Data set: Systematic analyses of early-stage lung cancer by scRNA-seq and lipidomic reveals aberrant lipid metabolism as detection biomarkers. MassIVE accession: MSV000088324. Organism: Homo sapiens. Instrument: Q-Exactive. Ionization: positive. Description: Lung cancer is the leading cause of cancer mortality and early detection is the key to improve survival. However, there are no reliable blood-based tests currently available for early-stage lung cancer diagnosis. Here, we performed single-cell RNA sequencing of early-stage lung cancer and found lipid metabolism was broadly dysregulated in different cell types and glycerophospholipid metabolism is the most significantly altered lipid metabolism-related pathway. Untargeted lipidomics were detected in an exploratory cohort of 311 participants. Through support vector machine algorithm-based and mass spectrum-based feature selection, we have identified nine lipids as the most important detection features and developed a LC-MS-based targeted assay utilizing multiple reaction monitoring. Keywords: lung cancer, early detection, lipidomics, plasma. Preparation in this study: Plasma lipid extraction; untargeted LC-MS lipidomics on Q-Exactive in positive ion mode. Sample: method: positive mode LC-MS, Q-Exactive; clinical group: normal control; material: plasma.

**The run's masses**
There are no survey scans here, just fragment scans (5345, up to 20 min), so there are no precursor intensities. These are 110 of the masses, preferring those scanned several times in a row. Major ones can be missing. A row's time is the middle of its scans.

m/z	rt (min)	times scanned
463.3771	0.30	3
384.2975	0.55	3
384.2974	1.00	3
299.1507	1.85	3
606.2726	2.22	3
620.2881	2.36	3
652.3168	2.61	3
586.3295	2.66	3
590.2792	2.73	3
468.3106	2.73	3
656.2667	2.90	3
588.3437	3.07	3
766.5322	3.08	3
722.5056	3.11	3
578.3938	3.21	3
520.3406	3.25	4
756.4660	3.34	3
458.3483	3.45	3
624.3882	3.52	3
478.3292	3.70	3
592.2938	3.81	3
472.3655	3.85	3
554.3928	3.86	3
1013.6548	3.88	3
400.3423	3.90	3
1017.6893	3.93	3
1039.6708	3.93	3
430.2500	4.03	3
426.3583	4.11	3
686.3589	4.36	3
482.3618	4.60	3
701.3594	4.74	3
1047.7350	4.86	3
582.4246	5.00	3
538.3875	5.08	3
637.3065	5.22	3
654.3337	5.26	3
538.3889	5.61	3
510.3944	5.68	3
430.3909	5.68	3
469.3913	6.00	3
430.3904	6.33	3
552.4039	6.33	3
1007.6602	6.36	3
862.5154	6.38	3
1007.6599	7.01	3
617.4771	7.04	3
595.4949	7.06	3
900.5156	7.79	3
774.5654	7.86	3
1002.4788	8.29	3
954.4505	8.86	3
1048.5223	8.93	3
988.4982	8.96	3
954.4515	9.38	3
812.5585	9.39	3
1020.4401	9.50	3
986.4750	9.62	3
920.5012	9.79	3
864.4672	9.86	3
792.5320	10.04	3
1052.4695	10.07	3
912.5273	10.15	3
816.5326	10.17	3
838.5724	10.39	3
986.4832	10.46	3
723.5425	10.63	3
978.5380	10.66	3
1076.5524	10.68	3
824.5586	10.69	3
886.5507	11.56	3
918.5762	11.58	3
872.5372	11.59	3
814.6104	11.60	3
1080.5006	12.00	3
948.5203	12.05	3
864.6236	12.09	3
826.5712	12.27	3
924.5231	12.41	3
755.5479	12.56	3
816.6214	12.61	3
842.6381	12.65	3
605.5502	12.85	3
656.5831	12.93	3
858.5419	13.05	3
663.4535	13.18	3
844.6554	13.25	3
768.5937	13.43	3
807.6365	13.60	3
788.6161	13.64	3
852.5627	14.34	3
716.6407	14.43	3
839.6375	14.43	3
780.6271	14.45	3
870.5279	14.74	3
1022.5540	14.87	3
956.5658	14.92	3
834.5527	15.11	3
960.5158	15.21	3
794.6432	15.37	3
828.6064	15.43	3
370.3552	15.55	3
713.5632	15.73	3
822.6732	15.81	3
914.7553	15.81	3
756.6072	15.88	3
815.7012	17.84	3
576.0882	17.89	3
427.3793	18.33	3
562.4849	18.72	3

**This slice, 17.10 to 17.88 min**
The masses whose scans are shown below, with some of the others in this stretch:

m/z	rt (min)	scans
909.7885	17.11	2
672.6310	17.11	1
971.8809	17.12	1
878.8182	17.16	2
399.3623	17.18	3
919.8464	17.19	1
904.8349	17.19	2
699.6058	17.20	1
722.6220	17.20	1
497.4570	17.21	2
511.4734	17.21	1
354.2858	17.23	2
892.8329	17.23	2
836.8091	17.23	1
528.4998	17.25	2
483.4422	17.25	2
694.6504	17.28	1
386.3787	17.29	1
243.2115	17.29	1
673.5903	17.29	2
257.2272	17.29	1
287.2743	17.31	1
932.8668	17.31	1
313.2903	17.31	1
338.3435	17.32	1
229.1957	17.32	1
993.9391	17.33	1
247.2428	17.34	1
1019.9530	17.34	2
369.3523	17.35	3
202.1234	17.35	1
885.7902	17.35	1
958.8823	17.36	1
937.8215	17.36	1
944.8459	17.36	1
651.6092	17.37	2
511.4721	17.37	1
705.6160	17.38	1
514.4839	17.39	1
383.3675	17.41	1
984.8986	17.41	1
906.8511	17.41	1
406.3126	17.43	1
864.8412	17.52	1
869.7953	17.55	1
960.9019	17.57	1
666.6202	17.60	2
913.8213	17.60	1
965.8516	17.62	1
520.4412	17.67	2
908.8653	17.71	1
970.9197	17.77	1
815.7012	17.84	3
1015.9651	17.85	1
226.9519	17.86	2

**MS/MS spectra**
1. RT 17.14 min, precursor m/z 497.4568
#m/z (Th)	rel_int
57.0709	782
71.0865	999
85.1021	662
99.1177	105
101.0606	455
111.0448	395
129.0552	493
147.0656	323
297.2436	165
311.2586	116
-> The ion is C31H61O4+. (p = 0.98). Class: Fatty Acyls.
Annotated peaks: 57.0709 C4H9+; 71.0865 C5H11+; 85.1021 C6H13+; 99.1177 C7H15+; 101.0606 C5H9O2+; 111.0448 C6H7O2+; 129.0552 C6H9O3+; 147.0656 C6H11O4+; 297.2436 C18H33O3+; 311.2586 C19H35O3+ (C12H26O lost)

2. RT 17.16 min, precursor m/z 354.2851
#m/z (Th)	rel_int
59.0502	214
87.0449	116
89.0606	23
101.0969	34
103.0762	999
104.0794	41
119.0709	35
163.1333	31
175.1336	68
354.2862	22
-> Likely formula C17H36O6 ([M+NH4]+, ion C17H40NO6+). (p = 0.95). Class: Organooxygen compounds.
Annotated peaks: 59.0502 C3H7O+; 87.0449 C4H7O2+; 103.0762 C5H11O2+; 175.1336 C9H19O3+; 354.2862 C17H40NO6+ (precursor)
Structure candidates for C17H36O6 [M+NH4]+, most likely first: CCCCOCCOCCOCOCCOCCOCCCC (0.42); something else (0.58)

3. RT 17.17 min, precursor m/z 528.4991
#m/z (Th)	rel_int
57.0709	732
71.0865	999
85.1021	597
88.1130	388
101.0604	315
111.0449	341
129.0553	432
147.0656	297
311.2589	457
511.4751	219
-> The ion is C32H66NO4+. (p = 1.00). Class: Fatty Acyls.
Annotated peaks: 57.0709 C4H9+; 71.0865 C5H11+; 85.1021 C6H13+; 101.0604 C5H9O2+; 111.0449 C6H7O2+; 129.0553 C6H9O3+; 147.0656 C6H11O4+; 511.4751 C32H63O4+ (NH3 lost)

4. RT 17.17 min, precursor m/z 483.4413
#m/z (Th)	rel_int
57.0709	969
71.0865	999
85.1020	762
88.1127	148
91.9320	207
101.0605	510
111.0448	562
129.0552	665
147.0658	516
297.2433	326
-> Likely formula C30H58O4 ([M+H]+, ion C30H59O4+). (p = 0.98).
Annotated peaks: 57.0709 C4H9+; 71.0865 C5H11+; 85.1020 C6H13+; 101.0605 C5H9O2+; 111.0448 C6H7O2+; 129.0552 C6H9O3+; 147.0658 C6H11O4+; 297.2433 C18H33O3+ (C12H26O lost)
Structure candidates for C30H58O4 [M+H]+, most likely first: bis(10-methylundecyl) hexanedioate, CC(C)CCCCCCCCCOC(=O)CCCCC(=O)OCCCCCCCCCC(C)C (0.24); didodecyl hexanedioate, CCCCCCCCCCCCOC(=O)CCCCC(=O)OCCCCCCCCCCCC (0.09); bis(2-ethyldecyl) hexanedioate, CCCCCCCCC(CC)COC(=O)CCCCC(=O)OCC(CC)CCCCCCCC (0.05); bis(2-butyloctyl) hexanedioate, CCCCCCC(CCCC)COC(=O)CCCCC(=O)OCC(CCCC)CCCCCC (0.04); something else (0.58)

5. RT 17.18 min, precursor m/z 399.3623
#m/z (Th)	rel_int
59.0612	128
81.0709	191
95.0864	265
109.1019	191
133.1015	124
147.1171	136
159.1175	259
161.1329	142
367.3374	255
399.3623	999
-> The ion is C28H47O+. (p = 0.99). Class: Steroids and steroid derivatives. Possibly formed in the source.
Annotated peaks: 81.0709 C6H9+; 95.0864 C7H11+; 109.1019 C8H13+; 133.1015 C10H13+; 147.1171 C11H15+; 159.1175 C12H15+; 161.1329 C12H17+; 367.3374 C27H43+ (CH4O lost); 399.3623 C28H47O+ (precursor)

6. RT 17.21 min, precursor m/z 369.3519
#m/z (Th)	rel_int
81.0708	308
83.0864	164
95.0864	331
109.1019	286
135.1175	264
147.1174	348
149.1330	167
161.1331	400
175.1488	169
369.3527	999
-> The ion is C27H45+. (p = 1.00). Class: Steroids and steroid derivatives. Possibly formed in the source.
Annotated peaks: 81.0708 C6H9+; 83.0864 C6H11+; 95.0864 C7H11+; 109.1019 C8H13+; 135.1175 C10H15+; 147.1174 C11H15+; 149.1330 C11H17+; 161.1331 C12H17+; 175.1488 C13H19+ (C14H26 lost); 369.3527 C27H45+ (precursor)

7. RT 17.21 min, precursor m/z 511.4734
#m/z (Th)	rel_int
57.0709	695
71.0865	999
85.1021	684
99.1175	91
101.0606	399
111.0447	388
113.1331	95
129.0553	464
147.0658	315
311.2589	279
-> The ion is C32H63O4+. (p = 0.99). Class: Fatty Acyls.
Annotated peaks: 57.0709 C4H9+; 71.0865 C5H11+; 85.1021 C6H13+; 99.1175 C7H15+; 101.0606 C5H9O2+; 111.0447 C6H7O2+; 113.1331 C8H17+; 129.0553 C6H9O3+; 147.0658 C6H11O4+; 311.2589 C19H35O3+

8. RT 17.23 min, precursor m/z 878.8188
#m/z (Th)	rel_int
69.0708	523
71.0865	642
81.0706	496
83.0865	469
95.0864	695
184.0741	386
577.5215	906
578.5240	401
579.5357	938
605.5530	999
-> Level 3: TG 52:1 | C55H104O6 | [M+NH4]+. Only the total of carbons and double bonds is known.
Annotated peaks: 69.0708 C5H9+; 71.0865 C5H11+; 81.0706 C6H9+; 83.0865 C6H11+; 95.0864 C7H11+; 577.5215 C37H69O4+; 579.5357 C37H71O4+; 605.5530 C39H73O4+

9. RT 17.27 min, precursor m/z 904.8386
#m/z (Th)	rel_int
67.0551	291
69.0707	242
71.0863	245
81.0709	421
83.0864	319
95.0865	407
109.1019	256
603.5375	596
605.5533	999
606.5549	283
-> triacylglycerol; TG 54:2; C57H106O6; [M+NH4]+.
Annotated peaks: 67.0551 C5H7+; 69.0707 C5H9+; 71.0863 C5H11+; 81.0709 C6H9+; 83.0864 C6H11+; 95.0865 C7H11+; 109.1019 C8H13+; 603.5375 C39H71O4+; 605.5533 C39H73O4+

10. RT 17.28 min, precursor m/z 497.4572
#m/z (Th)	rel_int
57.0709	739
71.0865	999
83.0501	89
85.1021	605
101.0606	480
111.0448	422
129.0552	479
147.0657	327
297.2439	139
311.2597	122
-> The ion is C31H61O4+. (p = 0.99). Class: Fatty Acyls.
Annotated peaks: 57.0709 C4H9+; 71.0865 C5H11+; 83.0501 C5H7O+; 85.1021 C6H13+; 101.0606 C5H9O2+; 111.0448 C6H7O2+; 129.0552 C6H9O3+; 147.0657 C6H11O4+; 297.2439 C18H33O3+; 311.2597 C19H35O3+ (C12H26O lost)

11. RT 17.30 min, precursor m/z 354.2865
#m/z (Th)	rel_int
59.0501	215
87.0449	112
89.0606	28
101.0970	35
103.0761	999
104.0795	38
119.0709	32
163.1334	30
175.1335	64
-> Likely formula C17H36O6 ([M+NH4]+, ion C17H40NO6+). (p = 0.95).
Annotated peaks: 59.0501 C3H7O+; 87.0449 C4H7O2+; 103.0761 C5H11O2+; 175.1335 C9H19O3+
Structure candidates for C17H36O6 [M+NH4]+, most likely first: CCCCOCCOCCOCOCCOCCOCCCC (0.42); something else (0.58)

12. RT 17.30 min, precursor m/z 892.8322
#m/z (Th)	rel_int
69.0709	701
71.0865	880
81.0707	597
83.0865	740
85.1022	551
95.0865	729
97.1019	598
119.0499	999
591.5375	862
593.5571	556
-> Lipid: TG 53:1 (C56H106O6, [M+NH4]+). Sum composition; the individual chains are not resolved.
Annotated peaks: 69.0709 C5H9+; 71.0865 C5H11+; 81.0707 C6H9+; 83.0865 C6H11+; 85.1022 C6H13+; 95.0865 C7H11+; 97.1019 C7H13+; 119.0499 C8H7O+; 591.5375 C38H71O4+; 593.5571 C38H73O4+

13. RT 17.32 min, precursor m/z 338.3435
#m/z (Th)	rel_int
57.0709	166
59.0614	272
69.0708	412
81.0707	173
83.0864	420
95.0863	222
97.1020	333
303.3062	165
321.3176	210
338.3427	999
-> Likely formula C22H43NO ([M+H]+, ion C22H44NO+). (p = 0.79).
Annotated peaks: 57.0709 C4H9+; 69.0708 C5H9+; 81.0707 C6H9+; 83.0864 C6H11+; 95.0863 C7H11+; 97.1020 C7H13+; 303.3062 C22H39+ (H2O + NH3 lost); 321.3176 C22H41O+ (NH3 lost); 338.3427 C22H44NO+ (precursor)

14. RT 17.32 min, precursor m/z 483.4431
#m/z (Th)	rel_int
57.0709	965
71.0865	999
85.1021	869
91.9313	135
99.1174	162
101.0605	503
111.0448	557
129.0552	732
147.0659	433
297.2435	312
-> Likely formula C30H58O4 ([M+H]+, ion C30H59O4+). (p = 0.98). Class: Fatty Acyls.
Annotated peaks: 57.0709 C4H9+; 71.0865 C5H11+; 85.1021 C6H13+; 99.1174 C7H15+; 101.0605 C5H9O2+; 111.0448 C6H7O2+; 129.0552 C6H9O3+; 147.0659 C6H11O4+; 297.2435 C18H33O3+ (C12H26O lost)
Structure candidates for C30H58O4 [M+H]+, most likely first: bis(10-methylundecyl) hexanedioate, CC(C)CCCCCCCCCOC(=O)CCCCC(=O)OCCCCCCCCCC(C)C (0.24); didodecyl hexanedioate, CCCCCCCCCCCCOC(=O)CCCCC(=O)OCCCCCCCCCCCC (0.09); bis(2-ethyldecyl) hexanedioate, CCCCCCCCC(CC)COC(=O)CCCCC(=O)OCC(CC)CCCCCCCC (0.05); bis(2-butyloctyl) hexanedioate, CCCCCCC(CCCC)COC(=O)CCCCC(=O)OCC(CCCC)CCCCCC (0.04); something else (0.58)

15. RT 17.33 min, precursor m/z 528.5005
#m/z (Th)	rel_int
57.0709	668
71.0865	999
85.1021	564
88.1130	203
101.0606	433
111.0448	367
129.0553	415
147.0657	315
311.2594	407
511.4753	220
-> The ion is C32H66NO4+. (p = 1.00). Class: Fatty Acyls.
Annotated peaks: 57.0709 C4H9+; 71.0865 C5H11+; 85.1021 C6H13+; 101.0606 C5H9O2+; 111.0448 C6H7O2+; 129.0553 C6H9O3+; 147.0657 C6H11O4+; 511.4753 C32H63O4+ (NH3 lost)

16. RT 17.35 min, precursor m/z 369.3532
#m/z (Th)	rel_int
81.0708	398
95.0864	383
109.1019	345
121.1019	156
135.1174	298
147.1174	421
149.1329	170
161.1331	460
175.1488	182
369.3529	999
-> The ion is C27H45+. (p = 1.00). Class: Steroids and steroid derivatives. Possibly formed in the source.
Annotated peaks: 81.0708 C6H9+; 95.0864 C7H11+; 109.1019 C8H13+; 121.1019 C9H13+; 135.1174 C10H15+; 147.1174 C11H15+; 149.1329 C11H17+; 161.1331 C12H17+; 175.1488 C13H19+ (C14H26 lost); 369.3529 C27H45+ (precursor)

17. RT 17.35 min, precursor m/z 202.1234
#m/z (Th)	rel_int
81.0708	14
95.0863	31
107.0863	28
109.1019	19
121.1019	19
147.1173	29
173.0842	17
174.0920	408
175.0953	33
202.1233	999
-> Likely formula C13H15NO ([M+H]+, ion C13H16NO+). (p = 0.84). Class: Quinolines and derivatives.
Annotated peaks: 95.0863 C7H11+ (C6H5NO lost); 107.0863 C8H11+ (C5H5NO lost); 109.1019 C8H13+ (C5H3NO lost); 121.1019 C9H13+ (C4H3NO lost); 147.1173 C11H15+ (C2HNO lost); 174.0920 C11H12NO+ (C2H4 lost); 202.1233 C13H16NO+ (precursor)
Structure candidates for C13H15NO [M+H]+, most likely first: 6-ethoxy-2,4-dimethylquinoline, CCOc1ccc2nc(C)cc(C)c2c1 (0.45); something else (0.55)

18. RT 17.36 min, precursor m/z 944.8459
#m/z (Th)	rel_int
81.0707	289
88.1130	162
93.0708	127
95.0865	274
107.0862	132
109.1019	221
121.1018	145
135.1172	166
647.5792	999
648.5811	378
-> Small ions: 135.1172 C10H15+, 121.1018 C9H13+, 109.1019 C8H13+, 107.0862 C8H11+, 95.0865 C7H11+, 93.0708 C7H9+, 88.1130 C5H14N+, 81.0707 C6H9+.

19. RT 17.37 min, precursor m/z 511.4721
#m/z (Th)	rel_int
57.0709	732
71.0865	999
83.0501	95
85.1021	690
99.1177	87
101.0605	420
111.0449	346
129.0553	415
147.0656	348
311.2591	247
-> The ion is C32H63O4+. (p = 0.99). Class: Fatty Acyls.
Annotated peaks: 57.0709 C4H9+; 71.0865 C5H11+; 83.0501 C5H7O+; 85.1021 C6H13+; 99.1177 C7H15+; 101.0605 C5H9O2+; 111.0449 C6H7O2+; 129.0553 C6H9O3+; 147.0656 C6H11O4+; 311.2591 C19H35O3+

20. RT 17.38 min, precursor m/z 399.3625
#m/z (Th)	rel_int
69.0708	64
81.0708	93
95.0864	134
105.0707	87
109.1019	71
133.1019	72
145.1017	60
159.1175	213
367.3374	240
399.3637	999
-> The ion is C28H47O+. (p = 0.99). Class: Steroids and steroid derivatives.
Annotated peaks: 69.0708 C5H9+; 81.0708 C6H9+; 95.0864 C7H11+; 105.0707 C8H9+; 109.1019 C8H13+; 133.1019 C10H13+; 145.1017 C11H13+; 159.1175 C12H15+; 367.3374 C27H43+ (CH4O lost); 399.3637 C28H47O+ (precursor)

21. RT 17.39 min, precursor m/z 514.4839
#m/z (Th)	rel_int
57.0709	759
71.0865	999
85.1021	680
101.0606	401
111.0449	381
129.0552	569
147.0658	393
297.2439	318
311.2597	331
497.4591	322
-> The ion is C31H64NO4+. (p = 1.00). Class: Fatty Acyls.
Annotated peaks: 57.0709 C4H9+; 71.0865 C5H11+; 85.1021 C6H13+; 101.0606 C5H9O2+; 111.0449 C6H7O2+; 129.0552 C6H9O3+; 147.0658 C6H11O4+; 497.4591 C31H61O4+ (NH3 lost)

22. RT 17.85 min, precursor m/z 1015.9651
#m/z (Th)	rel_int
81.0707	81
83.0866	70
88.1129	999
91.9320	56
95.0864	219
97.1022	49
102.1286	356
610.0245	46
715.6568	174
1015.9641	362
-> Small ions: 102.1286 C6H16N+, 95.0864 C7H11+, 88.1129 C5H14N+, 83.0866 C6H11+, 81.0707 C6H9+.

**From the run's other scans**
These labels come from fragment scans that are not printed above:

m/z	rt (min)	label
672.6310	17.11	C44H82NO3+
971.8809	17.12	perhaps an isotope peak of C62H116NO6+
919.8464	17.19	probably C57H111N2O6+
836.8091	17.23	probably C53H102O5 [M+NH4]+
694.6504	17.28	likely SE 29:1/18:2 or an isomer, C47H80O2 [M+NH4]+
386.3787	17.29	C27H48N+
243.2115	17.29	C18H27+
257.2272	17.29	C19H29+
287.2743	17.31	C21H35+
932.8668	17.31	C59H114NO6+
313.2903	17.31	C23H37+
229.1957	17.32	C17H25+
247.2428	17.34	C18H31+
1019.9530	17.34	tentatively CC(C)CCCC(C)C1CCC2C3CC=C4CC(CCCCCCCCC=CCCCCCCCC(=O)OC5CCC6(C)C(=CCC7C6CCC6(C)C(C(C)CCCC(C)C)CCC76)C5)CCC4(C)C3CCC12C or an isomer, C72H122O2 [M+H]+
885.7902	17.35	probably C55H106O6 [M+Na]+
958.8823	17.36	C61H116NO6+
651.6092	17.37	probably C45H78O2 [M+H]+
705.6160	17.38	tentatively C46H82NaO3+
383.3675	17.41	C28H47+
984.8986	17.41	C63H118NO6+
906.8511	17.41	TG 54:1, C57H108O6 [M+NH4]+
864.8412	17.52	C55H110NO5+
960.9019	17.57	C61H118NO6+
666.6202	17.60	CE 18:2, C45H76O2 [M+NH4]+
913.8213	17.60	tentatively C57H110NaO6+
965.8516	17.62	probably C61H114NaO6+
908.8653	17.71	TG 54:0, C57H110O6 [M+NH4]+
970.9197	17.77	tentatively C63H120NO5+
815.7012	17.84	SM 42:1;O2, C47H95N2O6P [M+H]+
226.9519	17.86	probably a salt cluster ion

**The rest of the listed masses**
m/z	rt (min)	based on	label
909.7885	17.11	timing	probably [M+Na]+ of the molecule that gives 904.8349 (TG 54:2)
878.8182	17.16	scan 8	TG 52:1, C55H104O6 [M+NH4]+
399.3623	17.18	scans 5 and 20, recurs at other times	C28H47O+ (perhaps background, or a peak's tail)
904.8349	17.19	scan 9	TG 54:2, C57H106O6 [M+NH4]+
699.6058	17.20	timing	probably [M+Na]+ of the molecule that gives 694.6504 (likely SE 29:1/18:2 or an isomer)
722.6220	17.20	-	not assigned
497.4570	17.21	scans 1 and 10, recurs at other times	C31H61O4+ (perhaps background, or a peak's tail)
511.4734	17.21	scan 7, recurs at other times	C32H63O4+ (perhaps background, or a peak's tail)
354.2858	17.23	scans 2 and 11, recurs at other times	probably C17H36O6 [M+NH4]+ (perhaps background, or a peak's tail)
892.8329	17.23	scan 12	TG 53:1, C56H106O6 [M+NH4]+
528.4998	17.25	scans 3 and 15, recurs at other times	C32H66NO4+ (perhaps background, or a peak's tail)
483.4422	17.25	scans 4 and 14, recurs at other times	probably C30H58O4 [M+H]+ (perhaps background, or a peak's tail)
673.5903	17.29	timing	probably [M+Na]+ of the molecule that gives 651.6092 (C45H78O2)
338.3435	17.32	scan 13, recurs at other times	probably C22H43NO [M+H]+ (perhaps background, or a peak's tail)
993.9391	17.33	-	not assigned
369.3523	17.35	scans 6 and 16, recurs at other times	C27H45+ (perhaps background, or a peak's tail)
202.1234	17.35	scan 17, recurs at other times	probably C13H15NO [M+H]+ (perhaps background, or a peak's tail)
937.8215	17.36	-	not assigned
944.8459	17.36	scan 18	not assigned
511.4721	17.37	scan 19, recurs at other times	C32H63O4+ (perhaps background, or a peak's tail)
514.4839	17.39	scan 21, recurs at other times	C31H64NO4+ (perhaps background, or a peak's tail)
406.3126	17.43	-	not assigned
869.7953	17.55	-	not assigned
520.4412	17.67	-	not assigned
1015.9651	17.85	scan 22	not assigned

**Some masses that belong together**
- At 17.19 min, 2 masses probably come from one molecule, TG 54:2 (C57H106O6): 904.8349 [M+NH4]+ and 909.7885 [M+Na]+.
- At 17.28 min, 2 masses probably come from one molecule, likely SE 29:1/18:2 or an isomer (C47H80O2): 694.6504 [M+NH4]+ and 699.6058 [M+Na]+.
- At 17.37 min, 2 masses probably come from one molecule, C45H78O2: 651.6092 [M+H]+ and 673.5903 [M+Na]+.